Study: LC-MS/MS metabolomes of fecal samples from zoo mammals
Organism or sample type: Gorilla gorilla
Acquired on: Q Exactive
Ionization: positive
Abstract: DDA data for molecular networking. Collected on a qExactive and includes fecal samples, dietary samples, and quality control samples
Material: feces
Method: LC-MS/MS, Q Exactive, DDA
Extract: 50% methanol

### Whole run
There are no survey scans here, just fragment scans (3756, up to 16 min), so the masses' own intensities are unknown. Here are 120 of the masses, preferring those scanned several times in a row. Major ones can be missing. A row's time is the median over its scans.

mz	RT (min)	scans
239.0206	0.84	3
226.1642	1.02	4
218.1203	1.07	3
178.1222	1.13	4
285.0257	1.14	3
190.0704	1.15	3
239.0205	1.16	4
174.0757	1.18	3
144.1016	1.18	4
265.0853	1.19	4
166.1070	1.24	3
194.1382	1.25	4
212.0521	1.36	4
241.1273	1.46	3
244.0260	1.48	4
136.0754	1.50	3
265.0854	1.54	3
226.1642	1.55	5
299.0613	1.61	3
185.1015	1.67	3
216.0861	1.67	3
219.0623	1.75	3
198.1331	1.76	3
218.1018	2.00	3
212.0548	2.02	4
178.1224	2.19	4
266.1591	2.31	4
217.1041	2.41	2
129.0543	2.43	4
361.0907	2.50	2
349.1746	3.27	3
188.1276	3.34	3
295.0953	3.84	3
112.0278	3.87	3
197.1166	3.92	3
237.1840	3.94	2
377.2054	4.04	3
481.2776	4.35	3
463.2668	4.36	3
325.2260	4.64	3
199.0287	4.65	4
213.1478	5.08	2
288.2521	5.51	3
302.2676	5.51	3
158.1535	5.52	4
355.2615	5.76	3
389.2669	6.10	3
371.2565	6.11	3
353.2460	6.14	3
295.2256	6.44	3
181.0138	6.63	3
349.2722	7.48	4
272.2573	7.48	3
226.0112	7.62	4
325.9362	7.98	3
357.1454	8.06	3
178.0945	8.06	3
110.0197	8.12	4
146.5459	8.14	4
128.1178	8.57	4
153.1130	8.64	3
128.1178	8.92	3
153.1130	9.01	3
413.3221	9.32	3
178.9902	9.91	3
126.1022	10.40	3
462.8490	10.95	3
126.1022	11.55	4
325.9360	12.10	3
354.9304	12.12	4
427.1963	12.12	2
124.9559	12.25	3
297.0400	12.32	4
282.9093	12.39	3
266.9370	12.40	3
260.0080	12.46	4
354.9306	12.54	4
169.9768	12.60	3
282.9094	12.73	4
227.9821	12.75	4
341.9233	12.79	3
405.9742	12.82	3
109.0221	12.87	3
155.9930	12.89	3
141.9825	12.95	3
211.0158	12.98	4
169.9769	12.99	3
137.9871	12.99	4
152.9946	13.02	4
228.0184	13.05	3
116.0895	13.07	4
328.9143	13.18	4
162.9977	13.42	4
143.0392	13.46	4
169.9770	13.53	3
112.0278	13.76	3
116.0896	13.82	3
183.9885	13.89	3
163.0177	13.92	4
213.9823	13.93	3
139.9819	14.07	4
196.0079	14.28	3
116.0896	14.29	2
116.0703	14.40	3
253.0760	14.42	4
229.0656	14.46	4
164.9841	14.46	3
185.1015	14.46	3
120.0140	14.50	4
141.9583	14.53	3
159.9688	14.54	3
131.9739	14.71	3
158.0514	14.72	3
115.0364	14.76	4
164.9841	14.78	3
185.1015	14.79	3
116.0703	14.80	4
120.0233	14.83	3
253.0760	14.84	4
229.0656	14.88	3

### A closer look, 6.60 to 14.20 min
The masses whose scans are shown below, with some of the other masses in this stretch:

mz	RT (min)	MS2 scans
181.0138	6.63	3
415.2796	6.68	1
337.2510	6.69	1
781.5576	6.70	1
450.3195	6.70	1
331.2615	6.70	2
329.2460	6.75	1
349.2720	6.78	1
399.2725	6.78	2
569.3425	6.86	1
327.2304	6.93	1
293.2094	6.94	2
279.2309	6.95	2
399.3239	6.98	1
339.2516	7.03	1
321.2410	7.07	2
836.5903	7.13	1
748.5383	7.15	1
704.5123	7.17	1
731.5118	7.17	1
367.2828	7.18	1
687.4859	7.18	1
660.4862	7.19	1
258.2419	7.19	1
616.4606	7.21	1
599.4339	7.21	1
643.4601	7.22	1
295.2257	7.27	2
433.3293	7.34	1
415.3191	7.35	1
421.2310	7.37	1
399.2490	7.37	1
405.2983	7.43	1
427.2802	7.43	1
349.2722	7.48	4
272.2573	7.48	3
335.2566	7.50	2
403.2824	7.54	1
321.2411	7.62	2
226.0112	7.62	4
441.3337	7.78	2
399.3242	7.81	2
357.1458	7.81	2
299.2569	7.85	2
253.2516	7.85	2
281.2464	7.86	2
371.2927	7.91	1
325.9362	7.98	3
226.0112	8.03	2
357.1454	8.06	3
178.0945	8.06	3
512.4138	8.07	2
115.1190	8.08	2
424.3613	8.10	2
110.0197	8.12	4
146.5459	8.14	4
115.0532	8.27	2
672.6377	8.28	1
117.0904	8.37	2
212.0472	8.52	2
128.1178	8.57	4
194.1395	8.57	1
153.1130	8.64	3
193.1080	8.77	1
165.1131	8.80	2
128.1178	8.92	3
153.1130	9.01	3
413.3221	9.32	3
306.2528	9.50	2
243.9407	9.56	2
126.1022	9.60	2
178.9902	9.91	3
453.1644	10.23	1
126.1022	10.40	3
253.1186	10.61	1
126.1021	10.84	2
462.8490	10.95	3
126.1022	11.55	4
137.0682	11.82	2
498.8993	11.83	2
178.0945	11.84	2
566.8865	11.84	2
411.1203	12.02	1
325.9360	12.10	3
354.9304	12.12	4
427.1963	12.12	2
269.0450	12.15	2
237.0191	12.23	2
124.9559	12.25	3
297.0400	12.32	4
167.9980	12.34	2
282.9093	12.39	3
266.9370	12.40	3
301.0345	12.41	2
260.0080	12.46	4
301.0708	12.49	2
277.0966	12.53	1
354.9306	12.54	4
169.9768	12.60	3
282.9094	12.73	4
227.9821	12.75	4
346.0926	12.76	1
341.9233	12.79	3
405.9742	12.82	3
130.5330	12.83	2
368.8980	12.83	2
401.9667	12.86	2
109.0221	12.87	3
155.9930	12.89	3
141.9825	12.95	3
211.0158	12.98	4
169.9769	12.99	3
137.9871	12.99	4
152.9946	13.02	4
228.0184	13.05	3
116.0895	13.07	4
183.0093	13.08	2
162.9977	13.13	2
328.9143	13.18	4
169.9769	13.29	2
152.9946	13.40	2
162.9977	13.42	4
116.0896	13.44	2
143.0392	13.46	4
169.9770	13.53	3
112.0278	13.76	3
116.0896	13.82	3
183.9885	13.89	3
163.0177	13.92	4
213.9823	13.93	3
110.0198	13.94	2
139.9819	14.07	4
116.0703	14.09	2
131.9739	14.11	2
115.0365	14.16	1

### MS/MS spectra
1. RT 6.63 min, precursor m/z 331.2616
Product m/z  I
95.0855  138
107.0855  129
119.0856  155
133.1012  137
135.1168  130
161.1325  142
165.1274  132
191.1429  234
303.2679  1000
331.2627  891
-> The ion is C22H35O2+. Estimated probability 1.00.
Annotated peaks: m/z 95.0855 C7H11+; m/z 107.0855 C8H11+; m/z 119.0856 C9H11+; m/z 133.1012 C10H13+; m/z 135.1168 C10H15+; m/z 161.1325 C12H17+; m/z 165.1274 C11H17O+; m/z 191.1429 C13H19O+; m/z 303.2679 C21H35O+ (CO lost); m/z 331.2627 C22H35O2+ precursor

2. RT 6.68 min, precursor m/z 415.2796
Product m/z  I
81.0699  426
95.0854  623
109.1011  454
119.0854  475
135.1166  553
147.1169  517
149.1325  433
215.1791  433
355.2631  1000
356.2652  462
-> Formula C24H40O4, ion [M+Na]+. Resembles Deoxycholic acid (CC(CCC(=O)O)C1CCC2C3CCC4CC(O)CCC4(C)C3CC(O)C12C) but not peak for peak; possibly an isomer.
Annotated peaks: m/z 81.0699 C6H9+; m/z 95.0854 C7H11+; m/z 109.1011 C8H13+; m/z 119.0854 C9H11+; m/z 135.1166 C10H15+; m/z 147.1169 C11H15+; m/z 149.1325 C11H17+; m/z 215.1791 C16H23+; m/z 355.2631 C24H35O2+

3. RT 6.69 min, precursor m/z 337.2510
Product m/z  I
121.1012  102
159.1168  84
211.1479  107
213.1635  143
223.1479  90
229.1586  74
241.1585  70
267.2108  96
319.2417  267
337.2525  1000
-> The ion is C24H33O+. Estimated probability 0.99.
Annotated peaks: m/z 121.1012 C9H13+; m/z 159.1168 C12H15+; m/z 211.1479 C16H19+; m/z 213.1635 C16H21+; m/z 223.1479 C17H19+; m/z 229.1586 C16H21O+; m/z 241.1585 C17H21O+ (C7H12 lost); m/z 267.2108 C20H27+ (C4H6O lost); m/z 319.2417 C24H31+ (H2O lost); m/z 337.2525 C24H33O+ precursor

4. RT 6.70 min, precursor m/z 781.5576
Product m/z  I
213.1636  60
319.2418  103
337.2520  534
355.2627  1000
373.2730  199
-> The ion is C48H77O8+. Estimated probability 1.00.
Annotated peaks: m/z 213.1636 C16H21+; m/z 319.2418 C24H31+; m/z 337.2520 C24H33O+; m/z 355.2627 C24H35O2+; m/z 373.2730 C24H37O3+

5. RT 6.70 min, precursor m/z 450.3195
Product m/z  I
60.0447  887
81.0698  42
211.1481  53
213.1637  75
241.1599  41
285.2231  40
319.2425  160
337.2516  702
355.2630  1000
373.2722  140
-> Best ion formula, uncertain: C26H44NO5+. Estimated probability 0.78. Class: Steroids and steroid derivatives.
Annotated peaks: m/z 81.0698 C6H9+; m/z 211.1481 C16H19+; m/z 213.1637 C16H21+; m/z 319.2425 C24H31+; m/z 337.2516 C24H33O+; m/z 355.2630 C24H35O2+; m/z 373.2722 C24H37O3+ (C2H7NO2 lost)

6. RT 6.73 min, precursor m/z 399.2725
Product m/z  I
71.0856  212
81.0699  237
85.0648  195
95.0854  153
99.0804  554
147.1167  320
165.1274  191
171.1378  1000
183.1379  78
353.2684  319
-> The ion is C22H39O6+. Estimated probability 0.98.
Annotated peaks: m/z 71.0856 C5H11+; m/z 81.0699 C6H9+; m/z 85.0648 C5H9O+; m/z 95.0854 C7H11+; m/z 99.0804 C6H11O+; m/z 147.1167 C11H15+; m/z 165.1274 C11H17O+; m/z 171.1378 C10H19O2+; m/z 183.1379 C11H19O2+; m/z 353.2684 C21H37O4+ (CH2O2 lost)

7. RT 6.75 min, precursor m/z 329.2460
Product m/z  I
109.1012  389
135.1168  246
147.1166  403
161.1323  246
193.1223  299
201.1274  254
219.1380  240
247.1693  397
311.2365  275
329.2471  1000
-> The ion is C22H33O2+. Estimated probability 1.00.
Annotated peaks: m/z 109.1012 C8H13+; m/z 135.1168 C10H15+; m/z 147.1166 C11H15+; m/z 161.1323 C12H17+; m/z 193.1223 C12H17O2+; m/z 201.1274 C14H17O+; m/z 219.1380 C14H19O2+; m/z 247.1693 C16H23O2+ (C6H10 lost); m/z 311.2365 C22H31O+ (H2O lost); m/z 329.2471 C22H33O2+ precursor

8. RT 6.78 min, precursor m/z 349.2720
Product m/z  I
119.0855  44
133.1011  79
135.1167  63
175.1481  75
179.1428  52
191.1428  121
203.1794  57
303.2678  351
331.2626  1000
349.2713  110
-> The ion is C22H37O3+. Estimated probability 1.00.
Chance of each structure for C22H36O3 [M+H]+: CC=Cc1oc(CCCCCCCCCCCCC(=O)O)c(C)c1C (in silico) (6%); CCCC=Cc1oc(CCCCCCCCCCC(=O)O)c(C)c1C (6%); none of these (88%)
Annotated peaks: m/z 119.0855 C9H11+; m/z 133.1011 C10H13+; m/z 135.1167 C10H15+; m/z 175.1481 C13H19+; m/z 179.1428 C12H19O+; m/z 191.1428 C13H19O+; m/z 203.1794 C15H23+; m/z 303.2678 C21H35O+ (CH2O2 lost); m/z 331.2626 C22H35O2+ (H2O lost); m/z 349.2713 C22H37O3+ precursor

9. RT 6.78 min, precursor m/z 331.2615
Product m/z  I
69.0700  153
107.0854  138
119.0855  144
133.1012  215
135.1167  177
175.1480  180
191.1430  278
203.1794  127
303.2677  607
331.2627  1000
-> The ion is C22H35O2+. Estimated probability 1.00.
Annotated peaks: m/z 69.0700 C5H9+; m/z 107.0854 C8H11+; m/z 119.0855 C9H11+; m/z 133.1012 C10H13+; m/z 135.1167 C10H15+; m/z 175.1480 C13H19+; m/z 191.1430 C13H19O+; m/z 203.1794 C15H23+; m/z 303.2677 C21H35O+ (CO lost); m/z 331.2627 C22H35O2+ precursor

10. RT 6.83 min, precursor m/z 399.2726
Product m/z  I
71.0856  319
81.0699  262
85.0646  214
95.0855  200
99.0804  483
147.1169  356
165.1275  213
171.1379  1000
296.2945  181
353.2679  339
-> The ion is C22H39O6+. Estimated probability 0.98.
Annotated peaks: m/z 71.0856 C5H11+; m/z 81.0699 C6H9+; m/z 85.0646 C5H9O+; m/z 95.0855 C7H11+; m/z 99.0804 C6H11O+; m/z 147.1169 C11H15+; m/z 165.1275 C11H17O+; m/z 171.1379 C10H19O2+; m/z 353.2679 C21H37O4+ (CH2O2 lost)

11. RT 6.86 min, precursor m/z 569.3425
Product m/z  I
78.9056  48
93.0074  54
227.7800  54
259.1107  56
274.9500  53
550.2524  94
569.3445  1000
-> Best ion formula, uncertain: C32H50NaO7+. This scan alone may not settle the call.

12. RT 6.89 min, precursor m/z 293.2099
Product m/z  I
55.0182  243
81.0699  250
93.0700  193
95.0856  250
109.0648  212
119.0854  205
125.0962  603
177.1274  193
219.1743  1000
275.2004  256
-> The ion is C18H29O3+. Estimated probability 1.00.
Annotated peaks: m/z 55.0182 C3H3O+; m/z 81.0699 C6H9+; m/z 93.0700 C7H9+; m/z 95.0856 C7H11+; m/z 109.0648 C7H9O+; m/z 119.0854 C9H11+; m/z 125.0962 C8H13O+; m/z 177.1274 C12H17O+; m/z 219.1743 C15H23O+ (C3H6O2 lost); m/z 275.2004 C18H27O2+ (H2O lost)

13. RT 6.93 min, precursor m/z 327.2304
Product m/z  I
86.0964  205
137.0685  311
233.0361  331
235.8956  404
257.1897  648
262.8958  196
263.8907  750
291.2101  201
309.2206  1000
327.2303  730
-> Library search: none. Formula: undetermined. Mass differences fit H2O to 309.2206, 2 H2O to 291.2101. Fragments with one fitting formula: 86.0964 C5H12N+. Possible markers: 86.0964 (leucine or isoleucine immonium).

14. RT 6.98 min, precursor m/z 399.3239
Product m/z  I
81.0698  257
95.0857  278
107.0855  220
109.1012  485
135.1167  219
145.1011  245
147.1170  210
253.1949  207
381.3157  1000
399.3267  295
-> The ion is C27H43O2+. Estimated probability 1.00.
Annotated peaks: m/z 81.0698 C6H9+; m/z 95.0857 C7H11+; m/z 107.0855 C8H11+; m/z 109.1012 C8H13+; m/z 135.1167 C10H15+; m/z 145.1011 C11H13+; m/z 147.1170 C11H15+; m/z 253.1949 C19H25+; m/z 381.3157 C27H41O+ (H2O lost); m/z 399.3267 C27H43O2+ precursor

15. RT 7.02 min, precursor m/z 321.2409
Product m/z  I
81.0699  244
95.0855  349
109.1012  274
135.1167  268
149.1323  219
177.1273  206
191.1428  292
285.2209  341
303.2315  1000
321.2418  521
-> The ion is C20H33O3+. Estimated probability 1.00.
Annotated peaks: m/z 81.0699 C6H9+; m/z 95.0855 C7H11+; m/z 109.1012 C8H13+; m/z 135.1167 C10H15+; m/z 149.1323 C11H17+; m/z 177.1273 C12H17O+; m/z 191.1428 C13H19O+; m/z 285.2209 C20H29O+ (2 H2O lost); m/z 303.2315 C20H31O2+ (H2O lost); m/z 321.2418 C20H33O3+ precursor

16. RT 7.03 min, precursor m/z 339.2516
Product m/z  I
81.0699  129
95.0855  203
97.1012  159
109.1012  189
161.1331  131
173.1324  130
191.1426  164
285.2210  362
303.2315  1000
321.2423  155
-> The ion is C20H35O4+. Estimated probability 1.00.
Annotated peaks: m/z 81.0699 C6H9+; m/z 95.0855 C7H11+; m/z 97.1012 C7H13+; m/z 109.1012 C8H13+; m/z 161.1331 C12H17+; m/z 173.1324 C13H17+; m/z 191.1426 C13H19O+; m/z 285.2210 C20H29O+ (3 H2O lost); m/z 303.2315 C20H31O2+ (2 H2O lost); m/z 321.2423 C20H33O3+ (H2O lost)

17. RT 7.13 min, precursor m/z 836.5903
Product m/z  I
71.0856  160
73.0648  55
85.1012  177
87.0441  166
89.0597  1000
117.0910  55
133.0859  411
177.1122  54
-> Likely formula C40H82O16 ([M+NH4]+, ion C40H86NO16+). Estimated probability 0.91.
Chance of each structure for C40H82O16 [M+NH4]+: CCCCCCCCCCOCCOCCOCCOCCOCCOCCOCCOCCOCCOCCOCCOCCOCCOCCOCCO (48%); none of these (52%)
Annotated peaks: m/z 71.0856 C5H11+; m/z 73.0648 C4H9O+; m/z 85.1012 C6H13+; m/z 87.0441 C4H7O2+; m/z 89.0597 C4H9O2+; m/z 117.0910 C6H13O2+; m/z 133.0859 C6H13O3+; m/z 177.1122 C8H17O4+

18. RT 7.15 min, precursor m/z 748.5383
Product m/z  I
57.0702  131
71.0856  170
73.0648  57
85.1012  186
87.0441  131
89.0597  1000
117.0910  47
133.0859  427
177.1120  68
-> [M+NH4]+ of C36H74O14; a weak lead is CCCCCCCCCCOCCOCCOCCOCCOCCOCCOCCOCCOCCOCCOCCOCCOCCO or something close to it. Estimated probability 0.61.
Annotated peaks: m/z 57.0702 C4H9+; m/z 71.0856 C5H11+; m/z 73.0648 C4H9O+; m/z 85.1012 C6H13+; m/z 87.0441 C4H7O2+; m/z 89.0597 C4H9O2+; m/z 117.0910 C6H13O2+; m/z 133.0859 C6H13O3+; m/z 177.1120 C8H17O4+

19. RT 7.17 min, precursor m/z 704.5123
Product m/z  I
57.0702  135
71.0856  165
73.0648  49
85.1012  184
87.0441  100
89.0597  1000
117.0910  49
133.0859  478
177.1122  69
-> [M+NH4]+ of C34H70O13; a weak lead is CCCCCCCCCCOCCOCCOCCOCCOCCOCCOCCOCCOCCOCCOCCOCCO or something close to it. Estimated probability 0.58.
Annotated peaks: m/z 57.0702 C4H9+; m/z 71.0856 C5H11+; m/z 73.0648 C4H9O+; m/z 85.1012 C6H13+; m/z 87.0441 C4H7O2+; m/z 89.0597 C4H9O2+; m/z 117.0910 C6H13O2+; m/z 133.0859 C6H13O3+; m/z 177.1122 C8H17O4+

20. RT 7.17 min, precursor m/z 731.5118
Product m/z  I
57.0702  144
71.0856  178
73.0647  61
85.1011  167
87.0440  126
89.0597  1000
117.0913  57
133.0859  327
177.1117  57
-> Comes out with scan 18, and together they fit one molecule, C36H74O14, as [M+NH4]+ there and [M+H]+ here. So this ion is probably C36H75O14+.
Annotated peaks: m/z 57.0702 C4H9+; m/z 71.0856 C5H11+; m/z 73.0647 C4H9O+; m/z 85.1011 C6H13+; m/z 87.0440 C4H7O2+; m/z 89.0597 C4H9O2+; m/z 117.0913 C6H13O2+; m/z 133.0859 C6H13O3+; m/z 177.1117 C8H17O4+

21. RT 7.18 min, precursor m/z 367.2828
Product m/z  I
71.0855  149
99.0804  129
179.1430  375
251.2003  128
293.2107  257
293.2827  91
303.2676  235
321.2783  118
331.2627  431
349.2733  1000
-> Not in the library, but it fragments like FA 18:2;O offset by +70.0419 = +C4H6O. Ion C22H39O4+, neutral C22H38O4. The link is tentative.
Annotated peaks: m/z 99.0804 C6H11O+; m/z 179.1430 C12H19O+; m/z 251.2003 C16H27O2+; m/z 293.2107 C18H29O3+ (C4H10O lost); m/z 303.2676 C21H35O+ (CH2O2 + H2O lost); m/z 321.2783 C21H37O2+ (CH2O2 lost); m/z 331.2627 C22H35O2+ (2 H2O lost); m/z 349.2733 C22H37O3+ (H2O lost)

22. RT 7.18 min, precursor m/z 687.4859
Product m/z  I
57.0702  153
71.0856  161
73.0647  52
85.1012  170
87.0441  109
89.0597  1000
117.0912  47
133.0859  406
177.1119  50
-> Elutes with scan 19, and together they fit one molecule, C34H70O13, as [M+NH4]+ there and [M+H]+ here. That would make the ion C34H71O13+.
Annotated peaks: m/z 57.0702 C4H9+; m/z 71.0856 C5H11+; m/z 73.0647 C4H9O+; m/z 85.1012 C6H13+; m/z 87.0441 C4H7O2+; m/z 89.0597 C4H9O2+; m/z 117.0912 C6H13O2+; m/z 133.0859 C6H13O3+; m/z 177.1119 C8H17O4+

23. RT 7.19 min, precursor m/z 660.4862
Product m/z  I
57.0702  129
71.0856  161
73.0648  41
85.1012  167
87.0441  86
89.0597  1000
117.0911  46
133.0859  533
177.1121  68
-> [M+NH4]+ of C32H66O12; a weak lead is CCCCCCCCCCOCCOCCOCCOCCOCCOCCOCCOCCOCCOCCOCCO or something close to it. Estimated probability 0.61. Class: Organooxygen compounds.
Annotated peaks: m/z 57.0702 C4H9+; m/z 71.0856 C5H11+; m/z 73.0648 C4H9O+; m/z 85.1012 C6H13+; m/z 87.0441 C4H7O2+; m/z 89.0597 C4H9O2+; m/z 117.0911 C6H13O2+; m/z 133.0859 C6H13O3+; m/z 177.1121 C8H17O4+

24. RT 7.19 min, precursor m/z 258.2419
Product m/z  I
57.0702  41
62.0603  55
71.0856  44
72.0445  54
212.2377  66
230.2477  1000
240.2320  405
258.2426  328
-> Likely formula C15H31NO2 ([M+H]+, ion C15H32NO2+). Estimated probability 0.92.
Chance of each structure for C15H31NO2 [M+H]+: CCCCCCCCCCCCN(C=O)CCO (in silico) (20%); none of these (80%)
Annotated peaks: m/z 57.0702 C4H9+; m/z 62.0603 C2H8NO+; m/z 71.0856 C5H11+; m/z 72.0445 C3H6NO+; m/z 212.2377 C14H30N+ (CH2O2 lost); m/z 230.2477 C14H32NO+ (CO lost); m/z 240.2320 C15H30NO+ (H2O lost); m/z 258.2426 C15H32NO2+ precursor

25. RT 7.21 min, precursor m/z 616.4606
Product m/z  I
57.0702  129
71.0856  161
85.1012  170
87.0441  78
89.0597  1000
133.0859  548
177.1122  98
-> Likely formula C30H62O11 ([M+NH4]+, ion C30H66NO11+). Estimated probability 0.99. Class: Organooxygen compounds.
Chance of each structure for C30H62O11 [M+NH4]+: CCCCCCCCCCOCCOCCOCCOCCOCCOCCOCCOCCOCCOCCO (46%); none of these (54%)
Annotated peaks: m/z 57.0702 C4H9+; m/z 71.0856 C5H11+; m/z 85.1012 C6H13+; m/z 87.0441 C4H7O2+; m/z 89.0597 C4H9O2+; m/z 133.0859 C6H13O3+; m/z 177.1122 C8H17O4+

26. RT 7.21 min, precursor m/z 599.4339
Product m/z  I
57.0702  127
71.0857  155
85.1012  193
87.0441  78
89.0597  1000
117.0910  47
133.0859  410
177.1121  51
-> Elutes with scan 25, and the two masses fit one molecule, C30H62O11, as [M+NH4]+ there and [M+H]+ here. [M+H]+ of C30H62O11; a weak lead is CCCCCCCCCCOCCOCCOCCOCCOCCOCCOCCOCCOCCOCCO or something close to it. Estimated probability 0.61.
Annotated peaks: m/z 57.0702 C4H9+; m/z 71.0857 C5H11+; m/z 85.1012 C6H13+; m/z 87.0441 C4H7O2+; m/z 89.0597 C4H9O2+; m/z 117.0910 C6H13O2+; m/z 133.0859 C6H13O3+; m/z 177.1121 C8H17O4+

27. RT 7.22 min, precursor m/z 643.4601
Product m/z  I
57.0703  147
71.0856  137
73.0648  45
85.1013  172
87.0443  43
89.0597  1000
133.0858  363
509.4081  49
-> Comes out with scan 23, and the two masses fit one molecule, C32H66O12, as [M+NH4]+ there and [M+H]+ here. The ion is then C32H67O12+.
Chance of each structure for C32H66O12 [M+H]+: CCCCCCCCCCOCCOCCOCCOCCOCCOCCOCCOCCOCCOCCOCCO (49%); none of these (51%)
Annotated peaks: m/z 57.0703 C4H9+; m/z 71.0856 C5H11+; m/z 73.0648 C4H9O+; m/z 85.1013 C6H13+; m/z 87.0443 C4H7O2+; m/z 89.0597 C4H9O2+; m/z 133.0858 C6H13O3+

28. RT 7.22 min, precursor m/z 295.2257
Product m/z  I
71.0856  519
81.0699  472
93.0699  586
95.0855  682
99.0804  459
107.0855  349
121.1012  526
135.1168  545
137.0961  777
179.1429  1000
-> Likely formula C18H30O3 ([M+H]+, ion C18H31O3+). Estimated probability 0.90.
Annotated peaks: m/z 71.0856 C5H11+; m/z 81.0699 C6H9+; m/z 93.0699 C7H9+; m/z 95.0855 C7H11+; m/z 99.0804 C6H11O+; m/z 107.0855 C8H11+; m/z 121.1012 C9H13+; m/z 135.1168 C10H15+; m/z 137.0961 C9H13O+; m/z 179.1429 C12H19O+

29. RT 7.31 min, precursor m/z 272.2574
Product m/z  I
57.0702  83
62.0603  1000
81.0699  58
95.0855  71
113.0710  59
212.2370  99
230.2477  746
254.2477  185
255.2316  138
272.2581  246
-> N-acylethanolamine; NAE 14:0; C16H33NO2; [M+H]+.
Annotated peaks: m/z 57.0702 C4H9+; m/z 62.0603 C2H8NO+; m/z 81.0699 C6H9+; m/z 95.0855 C7H11+; m/z 212.2370 C14H30N+ (C2H4O2 lost); m/z 230.2477 C14H32NO+ (C2H2O lost); m/z 254.2477 C16H32NO+ (H2O lost); m/z 255.2316 C16H31O2+ (NH3 lost); m/z 272.2581 C16H34NO2+ precursor

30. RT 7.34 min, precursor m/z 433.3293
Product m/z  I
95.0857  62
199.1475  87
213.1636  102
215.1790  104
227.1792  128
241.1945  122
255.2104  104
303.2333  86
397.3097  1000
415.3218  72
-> The ion is C27H45O4+. Estimated probability 1.00. Class: Steroids and steroid derivatives.
Annotated peaks: m/z 95.0857 C7H11+; m/z 199.1475 C15H19+; m/z 213.1636 C16H21+; m/z 215.1790 C16H23+; m/z 227.1792 C17H23+; m/z 241.1945 C18H25+; m/z 255.2104 C19H27+; m/z 397.3097 C27H41O2+ (2 H2O lost); m/z 415.3218 C27H43O3+ (H2O lost)

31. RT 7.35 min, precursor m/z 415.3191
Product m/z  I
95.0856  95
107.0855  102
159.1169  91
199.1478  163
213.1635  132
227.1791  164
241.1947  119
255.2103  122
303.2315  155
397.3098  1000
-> The ion is C27H43O3+. Estimated probability 1.00.
Annotated peaks: m/z 95.0856 C7H11+; m/z 107.0855 C8H11+; m/z 159.1169 C12H15+; m/z 199.1478 C15H19+; m/z 213.1635 C16H21+; m/z 227.1791 C17H23+; m/z 241.1947 C18H25+; m/z 255.2103 C19H27+; m/z 303.2315 C20H31O2+; m/z 397.3098 C27H41O2+ (H2O lost)

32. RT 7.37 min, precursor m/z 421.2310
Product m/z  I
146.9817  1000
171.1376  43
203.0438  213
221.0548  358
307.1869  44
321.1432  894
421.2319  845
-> Likely formula C18H39O7P ([M+Na]+, ion C18H39NaO7P+). Estimated probability 1.00.
Chance of each structure for C18H39O7P [M+Na]+: Tri(butoxyethyl)phosphate, CCCCOCCOP(=O)(OCCOCCCC)OCCOCCCC (17%); none of these (83%)
Annotated peaks: m/z 146.9817 C2H5NaO4P+; m/z 171.1376 C10H19O2+; m/z 203.0438 C6H13NaO4P+; m/z 221.0548 C6H15NaO5P+; m/z 321.1432 C12H27NaO6P+; m/z 421.2319 C18H39NaO7P+ precursor

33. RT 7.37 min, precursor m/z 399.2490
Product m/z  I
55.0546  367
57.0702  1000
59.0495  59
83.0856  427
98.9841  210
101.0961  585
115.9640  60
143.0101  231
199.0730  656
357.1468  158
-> Elutes with scan 32, and the two masses fit one molecule, C18H39O7P, as [M+Na]+ there and [M+H]+ here. Level 2: Tri(butoxyethyl)phosphate | C18H39O7P | [M+H]+ | CCCCOCCOP(=O)(OCCOCCCC)OCCOCCCC.
Annotated peaks: m/z 55.0546 C4H7+; m/z 57.0702 C4H9+ from *CCCC; m/z 59.0495 C3H7O+; m/z 83.0856 C6H11+; m/z 98.9841 H4O4P+; m/z 101.0961 C6H13O+ from *CCOCCCC; m/z 143.0101 C2H8O5P+; m/z 199.0730 C6H16O5P+

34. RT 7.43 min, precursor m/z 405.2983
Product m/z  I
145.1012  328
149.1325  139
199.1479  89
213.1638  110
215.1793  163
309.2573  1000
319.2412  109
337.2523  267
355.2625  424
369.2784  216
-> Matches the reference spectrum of methyl (3alpha)-3-hydroxy-12-oxocholan-24-oate. Formula C25H40O4, ion [M+H]+, structure COC(=O)CCC(C)C1CCC2C3CCC4CC(O)CCC4(C)C3CC(=O)C12C.
Annotated peaks: m/z 145.1012 C11H13+; m/z 149.1325 C11H17+; m/z 199.1479 C15H19+; m/z 213.1638 C16H21+; m/z 215.1793 C16H23+; m/z 309.2573 C23H33+; m/z 319.2412 C24H31+; m/z 337.2523 C24H33O+; m/z 355.2625 C24H35O2+; m/z 369.2784 C25H37O2+ (2 H2O lost)

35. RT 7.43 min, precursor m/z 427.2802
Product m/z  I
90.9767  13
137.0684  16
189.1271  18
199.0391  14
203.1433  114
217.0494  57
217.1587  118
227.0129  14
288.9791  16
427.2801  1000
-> Comes out with scan 34, and together they fit one molecule, C25H40O4, as [M+H]+ there and [M+Na]+ here. [M+Na]+ of C25H40O4: methyl (3alpha)-3-hydroxy-12-oxocholan-24-oate, COC(=O)CCC(C)C1CCC2C3CCC4CC(O)CCC4(C)C3CC(=O)C12C, or an isomer much like it. Another ion of the same compound would help confirm this. Estimated probability 0.91.
Annotated peaks: m/z 189.1271 C13H17O+; m/z 203.1433 C14H19O+; m/z 217.1587 C15H21O+; m/z 427.2801 C25H40NaO4+ precursor

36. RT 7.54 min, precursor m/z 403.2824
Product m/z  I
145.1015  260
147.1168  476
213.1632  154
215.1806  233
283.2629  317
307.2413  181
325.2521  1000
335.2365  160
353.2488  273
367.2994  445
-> Likely formula C25H38O4 ([M+H]+, ion C25H39O4+). Estimated probability 0.92.
Chance of each structure for C25H38O4 [M+H]+: COC(=O)CCC(C)C1CCC2C3CCC4CC(=O)CCC4(C)C3CC(=O)C12C (40%); COC(=O)CCC(C)C1CCC2C3C(=O)CC4CCCCC4(C)C3CC(=O)C12C (4%); 5beta-Cholanic acid 3,7-dione methyl ester, COC(=O)CCC(C)C1CCC2C3C(=O)CC4CC(=O)CCC4(C)C3CCC12C (3%); none of these (53%)
Annotated peaks: m/z 145.1015 C11H13+; m/z 147.1168 C11H15+; m/z 213.1632 C16H21+; m/z 283.2629 C18H35O2+; m/z 307.2413 C23H31+; m/z 325.2521 C23H33O+ (C2H6O3 lost); m/z 335.2365 C24H31O+

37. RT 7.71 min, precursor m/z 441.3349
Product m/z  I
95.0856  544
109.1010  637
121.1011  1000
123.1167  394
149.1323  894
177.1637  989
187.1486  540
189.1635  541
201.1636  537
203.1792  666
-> The ion is C29H45O3+. Estimated probability 1.00.
Annotated peaks: m/z 95.0856 C7H11+; m/z 109.1010 C8H13+; m/z 121.1011 C9H13+; m/z 123.1167 C9H15+; m/z 149.1323 C11H17+; m/z 177.1637 C13H21+; m/z 187.1486 C14H19+; m/z 189.1635 C14H21+; m/z 201.1636 C15H21+; m/z 203.1792 C15H23+

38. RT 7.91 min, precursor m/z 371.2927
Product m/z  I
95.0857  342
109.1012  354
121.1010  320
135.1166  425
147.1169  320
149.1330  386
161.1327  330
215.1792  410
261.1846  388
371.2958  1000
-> The ion is C25H39O2+. Estimated probability 1.00.
Annotated peaks: m/z 95.0857 C7H11+; m/z 109.1012 C8H13+; m/z 121.1010 C9H13+; m/z 135.1166 C10H15+; m/z 147.1169 C11H15+; m/z 149.1330 C11H17+; m/z 161.1327 C12H17+; m/z 215.1792 C16H23+; m/z 261.1846 C17H25O2+; m/z 371.2958 C25H39O2+ precursor

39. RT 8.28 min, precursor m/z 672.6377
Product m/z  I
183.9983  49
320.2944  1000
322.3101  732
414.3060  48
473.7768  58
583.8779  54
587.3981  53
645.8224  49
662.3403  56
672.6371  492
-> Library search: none. Candidate ion formulas, none certain: C43H82N3O2+, score 0.10.

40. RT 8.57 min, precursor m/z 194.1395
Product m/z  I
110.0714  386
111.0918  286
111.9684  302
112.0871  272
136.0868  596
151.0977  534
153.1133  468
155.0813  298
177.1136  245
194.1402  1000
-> The ion is C9H16N5+. Estimated probability 1.00.
Annotated peaks: m/z 110.0714 C5H8N3+ (C4H8N2 lost); m/z 111.0918 C6H11N2+ (C3H5N3 lost); m/z 112.0871 C5H10N3+ (C4H6N2 lost); m/z 136.0868 C7H10N3+ (C2H6N2 lost); m/z 151.0977 C7H11N4+ (C2H5N lost); m/z 153.1133 C7H13N4+ (C2H3N lost); m/z 194.1402 C9H16N5+ precursor

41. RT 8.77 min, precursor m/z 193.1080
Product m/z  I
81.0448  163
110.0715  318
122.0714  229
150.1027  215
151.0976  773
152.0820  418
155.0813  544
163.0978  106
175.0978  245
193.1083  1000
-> The ion is C9H13N4O+. Estimated probability 0.92.
Annotated peaks: m/z 81.0448 C4H5N2+; m/z 110.0715 C5H8N3+ (C4H5NO lost); m/z 122.0714 C6H8N3+ (C3H5NO lost); m/z 150.1027 C8H12N3+ (HNCO lost); m/z 151.0976 C7H11N4+ (C2H2O lost); m/z 152.0820 C7H10N3O+ (C2H3N lost); m/z 163.0978 C8H11N4+ (CH2O lost); m/z 175.0978 C9H11N4+ (H2O lost); m/z 193.1083 C9H13N4O+ precursor

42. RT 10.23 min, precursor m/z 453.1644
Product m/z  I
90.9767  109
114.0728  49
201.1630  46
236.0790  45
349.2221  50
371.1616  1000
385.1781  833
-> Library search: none. Candidate ion formulas, none certain: C19H30N2NaO7S+, score 0.11; C22H30O8P+, score 0.10.

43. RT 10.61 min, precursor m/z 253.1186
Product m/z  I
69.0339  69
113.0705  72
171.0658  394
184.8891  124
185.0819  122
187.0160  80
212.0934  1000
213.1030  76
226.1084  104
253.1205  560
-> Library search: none. Formula: undetermined. Mass differences fit HCN to 226.1084. Fragments with one fitting formula: 113.0705 C5H9N2O+, 69.0339 C4H5O+.

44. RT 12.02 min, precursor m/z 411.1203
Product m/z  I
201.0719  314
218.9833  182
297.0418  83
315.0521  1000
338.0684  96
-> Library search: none. Candidate ion formulas, none certain: C18H23N2O7S+, score 0.62. Top candidate: [M+H]+ of C18H22N2O7S. Under C18H23N2O7S+: peaks explained: 338.0684 C15H16NO6S+, 315.0521 C13H15O7S+, 297.0418 C13H13O6S+, 201.0719 C4H13N2O7+.

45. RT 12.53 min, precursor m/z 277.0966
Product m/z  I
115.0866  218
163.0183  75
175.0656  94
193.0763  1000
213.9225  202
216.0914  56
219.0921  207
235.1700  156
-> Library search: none. Candidate ion formulas, none certain: C17H13N2O2+, score 0.77. Top candidate: [M+H]+ of C17H12N2O2. Under C17H13N2O2+: fragment formulas: 219.0921 C15H11N2+, 193.0763 C13H9N2+.

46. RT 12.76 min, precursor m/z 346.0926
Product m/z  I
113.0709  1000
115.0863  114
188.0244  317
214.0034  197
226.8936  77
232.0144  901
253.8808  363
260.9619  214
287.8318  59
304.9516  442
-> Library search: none. Formula: undetermined. Fragments with one fitting formula: 115.0863 C5H11N2O+, 113.0709 C5H9N2O+.

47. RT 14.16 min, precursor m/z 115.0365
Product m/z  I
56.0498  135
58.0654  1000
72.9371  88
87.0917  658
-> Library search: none. Formula: undetermined.

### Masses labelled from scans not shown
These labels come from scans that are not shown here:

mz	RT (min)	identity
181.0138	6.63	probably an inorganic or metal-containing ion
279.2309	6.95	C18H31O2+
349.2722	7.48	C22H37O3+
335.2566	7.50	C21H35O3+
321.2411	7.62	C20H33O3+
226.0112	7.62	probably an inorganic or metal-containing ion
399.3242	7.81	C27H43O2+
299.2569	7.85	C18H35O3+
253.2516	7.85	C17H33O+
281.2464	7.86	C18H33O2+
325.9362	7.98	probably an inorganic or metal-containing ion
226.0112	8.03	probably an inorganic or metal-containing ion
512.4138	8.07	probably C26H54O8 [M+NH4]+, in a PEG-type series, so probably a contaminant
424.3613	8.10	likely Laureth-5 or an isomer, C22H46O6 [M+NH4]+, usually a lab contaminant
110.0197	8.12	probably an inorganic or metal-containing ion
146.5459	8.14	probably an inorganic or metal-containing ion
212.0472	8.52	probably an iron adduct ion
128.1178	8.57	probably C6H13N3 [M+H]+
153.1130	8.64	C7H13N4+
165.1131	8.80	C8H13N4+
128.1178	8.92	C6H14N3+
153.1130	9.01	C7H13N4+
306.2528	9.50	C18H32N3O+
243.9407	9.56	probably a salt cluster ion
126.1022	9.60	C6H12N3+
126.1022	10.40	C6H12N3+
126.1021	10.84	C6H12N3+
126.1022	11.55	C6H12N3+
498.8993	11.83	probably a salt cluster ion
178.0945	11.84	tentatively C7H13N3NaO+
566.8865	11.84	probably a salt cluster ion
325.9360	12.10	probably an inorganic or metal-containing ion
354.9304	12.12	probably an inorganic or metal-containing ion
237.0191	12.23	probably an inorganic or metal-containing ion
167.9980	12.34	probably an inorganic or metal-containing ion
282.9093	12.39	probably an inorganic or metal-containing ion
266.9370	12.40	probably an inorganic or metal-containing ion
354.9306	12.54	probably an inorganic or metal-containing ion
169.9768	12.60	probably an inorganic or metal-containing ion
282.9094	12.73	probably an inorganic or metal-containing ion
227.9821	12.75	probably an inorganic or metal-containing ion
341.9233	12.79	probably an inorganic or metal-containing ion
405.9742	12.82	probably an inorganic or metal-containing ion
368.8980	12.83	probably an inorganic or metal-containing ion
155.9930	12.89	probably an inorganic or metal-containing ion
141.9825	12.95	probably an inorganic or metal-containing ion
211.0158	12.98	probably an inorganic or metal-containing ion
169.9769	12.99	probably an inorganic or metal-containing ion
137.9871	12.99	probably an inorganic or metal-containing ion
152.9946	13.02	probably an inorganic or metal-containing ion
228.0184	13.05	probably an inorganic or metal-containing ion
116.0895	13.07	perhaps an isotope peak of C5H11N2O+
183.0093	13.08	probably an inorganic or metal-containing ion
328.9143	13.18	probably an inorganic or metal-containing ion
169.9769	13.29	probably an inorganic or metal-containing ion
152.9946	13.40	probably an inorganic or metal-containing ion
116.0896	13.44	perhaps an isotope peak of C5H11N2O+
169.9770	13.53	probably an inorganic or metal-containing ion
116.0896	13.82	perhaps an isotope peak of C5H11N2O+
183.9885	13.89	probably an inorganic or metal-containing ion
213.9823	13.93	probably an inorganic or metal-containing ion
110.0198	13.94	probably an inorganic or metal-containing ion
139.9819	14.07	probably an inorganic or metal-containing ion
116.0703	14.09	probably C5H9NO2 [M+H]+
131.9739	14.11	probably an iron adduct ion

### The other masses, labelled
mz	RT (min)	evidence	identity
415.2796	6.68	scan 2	tentatively Deoxycholic acid or an isomer, C24H40O4 [M+Na]+
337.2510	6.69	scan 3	C24H33O+
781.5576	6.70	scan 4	C48H77O8+
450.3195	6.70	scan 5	tentatively C26H44NO5+
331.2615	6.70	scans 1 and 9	C22H35O2+
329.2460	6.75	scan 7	C22H33O2+
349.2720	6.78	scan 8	C22H37O3+
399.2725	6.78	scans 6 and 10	C22H39O6+
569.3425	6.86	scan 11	tentatively C32H50NaO7+
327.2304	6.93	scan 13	not assigned
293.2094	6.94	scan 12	C18H29O3+
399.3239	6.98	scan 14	C27H43O2+
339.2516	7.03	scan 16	C20H35O4+
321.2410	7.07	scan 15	C20H33O3+
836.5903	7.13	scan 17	probably C40H82O16 [M+NH4]+, in a PEG-type series, so probably a contaminant
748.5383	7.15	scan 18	tentatively CCCCCCCCCCOCCOCCOCCOCCOCCOCCOCCOCCOCCOCCOCCOCCOCCO or an isomer, C36H74O14 [M+NH4]+, usually a lab contaminant
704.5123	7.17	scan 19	tentatively CCCCCCCCCCOCCOCCOCCOCCOCCOCCOCCOCCOCCOCCOCCOCCO or an isomer, C34H70O13 [M+NH4]+, usually a lab contaminant
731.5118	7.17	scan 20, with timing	probably [M+H]+ of the molecule that gives 748.5383 (C36H74O14), usually a lab contaminant
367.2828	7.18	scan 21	C22H39O4+
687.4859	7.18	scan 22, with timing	probably [M+H]+ of the molecule that gives 704.5123 (C34H70O13), usually a lab contaminant
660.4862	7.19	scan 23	tentatively CCCCCCCCCCOCCOCCOCCOCCOCCOCCOCCOCCOCCOCCOCCO or an isomer, C32H66O12 [M+NH4]+, usually a lab contaminant
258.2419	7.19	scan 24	probably C15H31NO2 [M+H]+
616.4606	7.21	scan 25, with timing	probably [M+NH4]+ of the molecule that gives 599.4339 (tentatively CCCCCCCCCCOCCOCCOCCOCCOCCOCCOCCOCCOCCOCCO or an isomer), usually a lab contaminant
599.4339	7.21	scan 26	tentatively CCCCCCCCCCOCCOCCOCCOCCOCCOCCOCCOCCOCCOCCO or an isomer, C30H62O11 [M+H]+, usually a lab contaminant
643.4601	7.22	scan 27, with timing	probably [M+H]+ of the molecule that gives 660.4862 (tentatively CCCCCCCCCCOCCOCCOCCOCCOCCOCCOCCOCCOCCOCCOCCO or an isomer), usually a lab contaminant
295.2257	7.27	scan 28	probably C18H30O3 [M+H]+
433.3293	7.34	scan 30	C27H45O4+
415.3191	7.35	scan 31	C27H43O3+
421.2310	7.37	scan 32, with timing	probably [M+Na]+ of the molecule that gives 399.2490 (putatively Tri(butoxyethyl)phosphate), usually a lab contaminant
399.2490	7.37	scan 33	putatively Tri(butoxyethyl)phosphate, C18H39O7P [M+H]+, usually a lab contaminant
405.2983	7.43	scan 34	putatively methyl (3alpha)-3-hydroxy-12-oxocholan-24-oate, C25H40O4 [M+H]+
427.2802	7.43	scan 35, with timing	probably [M+Na]+ of the molecule that gives 405.2983 (C25H40O4)
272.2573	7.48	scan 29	NAE 14:0, C16H33NO2 [M+H]+
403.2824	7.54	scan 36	probably C25H38O4 [M+H]+
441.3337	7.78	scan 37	C29H45O3+
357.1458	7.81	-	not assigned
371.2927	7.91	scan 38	C25H39O2+
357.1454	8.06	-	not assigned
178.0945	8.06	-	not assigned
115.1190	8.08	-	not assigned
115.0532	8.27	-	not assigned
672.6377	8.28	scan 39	not assigned
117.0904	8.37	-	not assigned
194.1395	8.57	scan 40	C9H16N5+
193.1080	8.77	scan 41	C9H13N4O+
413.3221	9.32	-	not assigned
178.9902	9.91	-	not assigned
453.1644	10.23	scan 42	not assigned
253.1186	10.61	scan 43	not assigned
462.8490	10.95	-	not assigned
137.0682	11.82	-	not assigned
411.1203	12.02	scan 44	not assigned
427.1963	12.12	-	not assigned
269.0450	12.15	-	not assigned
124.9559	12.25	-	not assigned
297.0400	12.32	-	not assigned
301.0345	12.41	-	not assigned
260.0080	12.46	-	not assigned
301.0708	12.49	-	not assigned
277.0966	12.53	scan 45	not assigned
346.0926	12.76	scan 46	not assigned
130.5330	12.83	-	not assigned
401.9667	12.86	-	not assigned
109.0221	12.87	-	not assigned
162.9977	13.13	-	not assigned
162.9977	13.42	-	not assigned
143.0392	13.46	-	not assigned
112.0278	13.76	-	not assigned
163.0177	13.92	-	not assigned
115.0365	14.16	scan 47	not assigned

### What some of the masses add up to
- At 7.15 min, 2 masses probably come from one molecule, tentatively CCCCCCCCCCOCCOCCOCCOCCOCCOCCOCCOCCOCCOCCOCCOCCOCCO or an isomer (C36H74O14), usually a lab contaminant: 748.5383 [M+NH4]+ and 731.5118 [M+H]+.
- At 7.17 min, 2 masses probably come from one molecule, tentatively CCCCCCCCCCOCCOCCOCCOCCOCCOCCOCCOCCOCCOCCOCCOCCO or an isomer (C34H70O13), usually a lab contaminant: 704.5123 [M+NH4]+ and 687.4859 [M+H]+.
- At 7.19 min, 2 masses probably come from one molecule, tentatively CCCCCCCCCCOCCOCCOCCOCCOCCOCCOCCOCCOCCOCCOCCO or an isomer (C32H66O12), usually a lab contaminant: 660.4862 [M+NH4]+ and 643.4601 [M+H]+.
- At 7.21 min, 2 masses probably come from one molecule, tentatively CCCCCCCCCCOCCOCCOCCOCCOCCOCCOCCOCCOCCOCCO or an isomer (C30H62O11), usually a lab contaminant: 599.4339 [M+H]+ and 616.4606 [M+NH4]+.
- At 7.37 min, 2 masses probably come from one molecule, putatively Tri(butoxyethyl)phosphate (C18H39O7P), usually a lab contaminant: 399.2490 [M+H]+ and 421.2310 [M+Na]+.
- At 7.43 min, 2 masses probably come from one molecule, putatively methyl (3alpha)-3-hydroxy-12-oxocholan-24-oate (C25H40O4): 405.2983 [M+H]+ and 427.2802 [M+Na]+.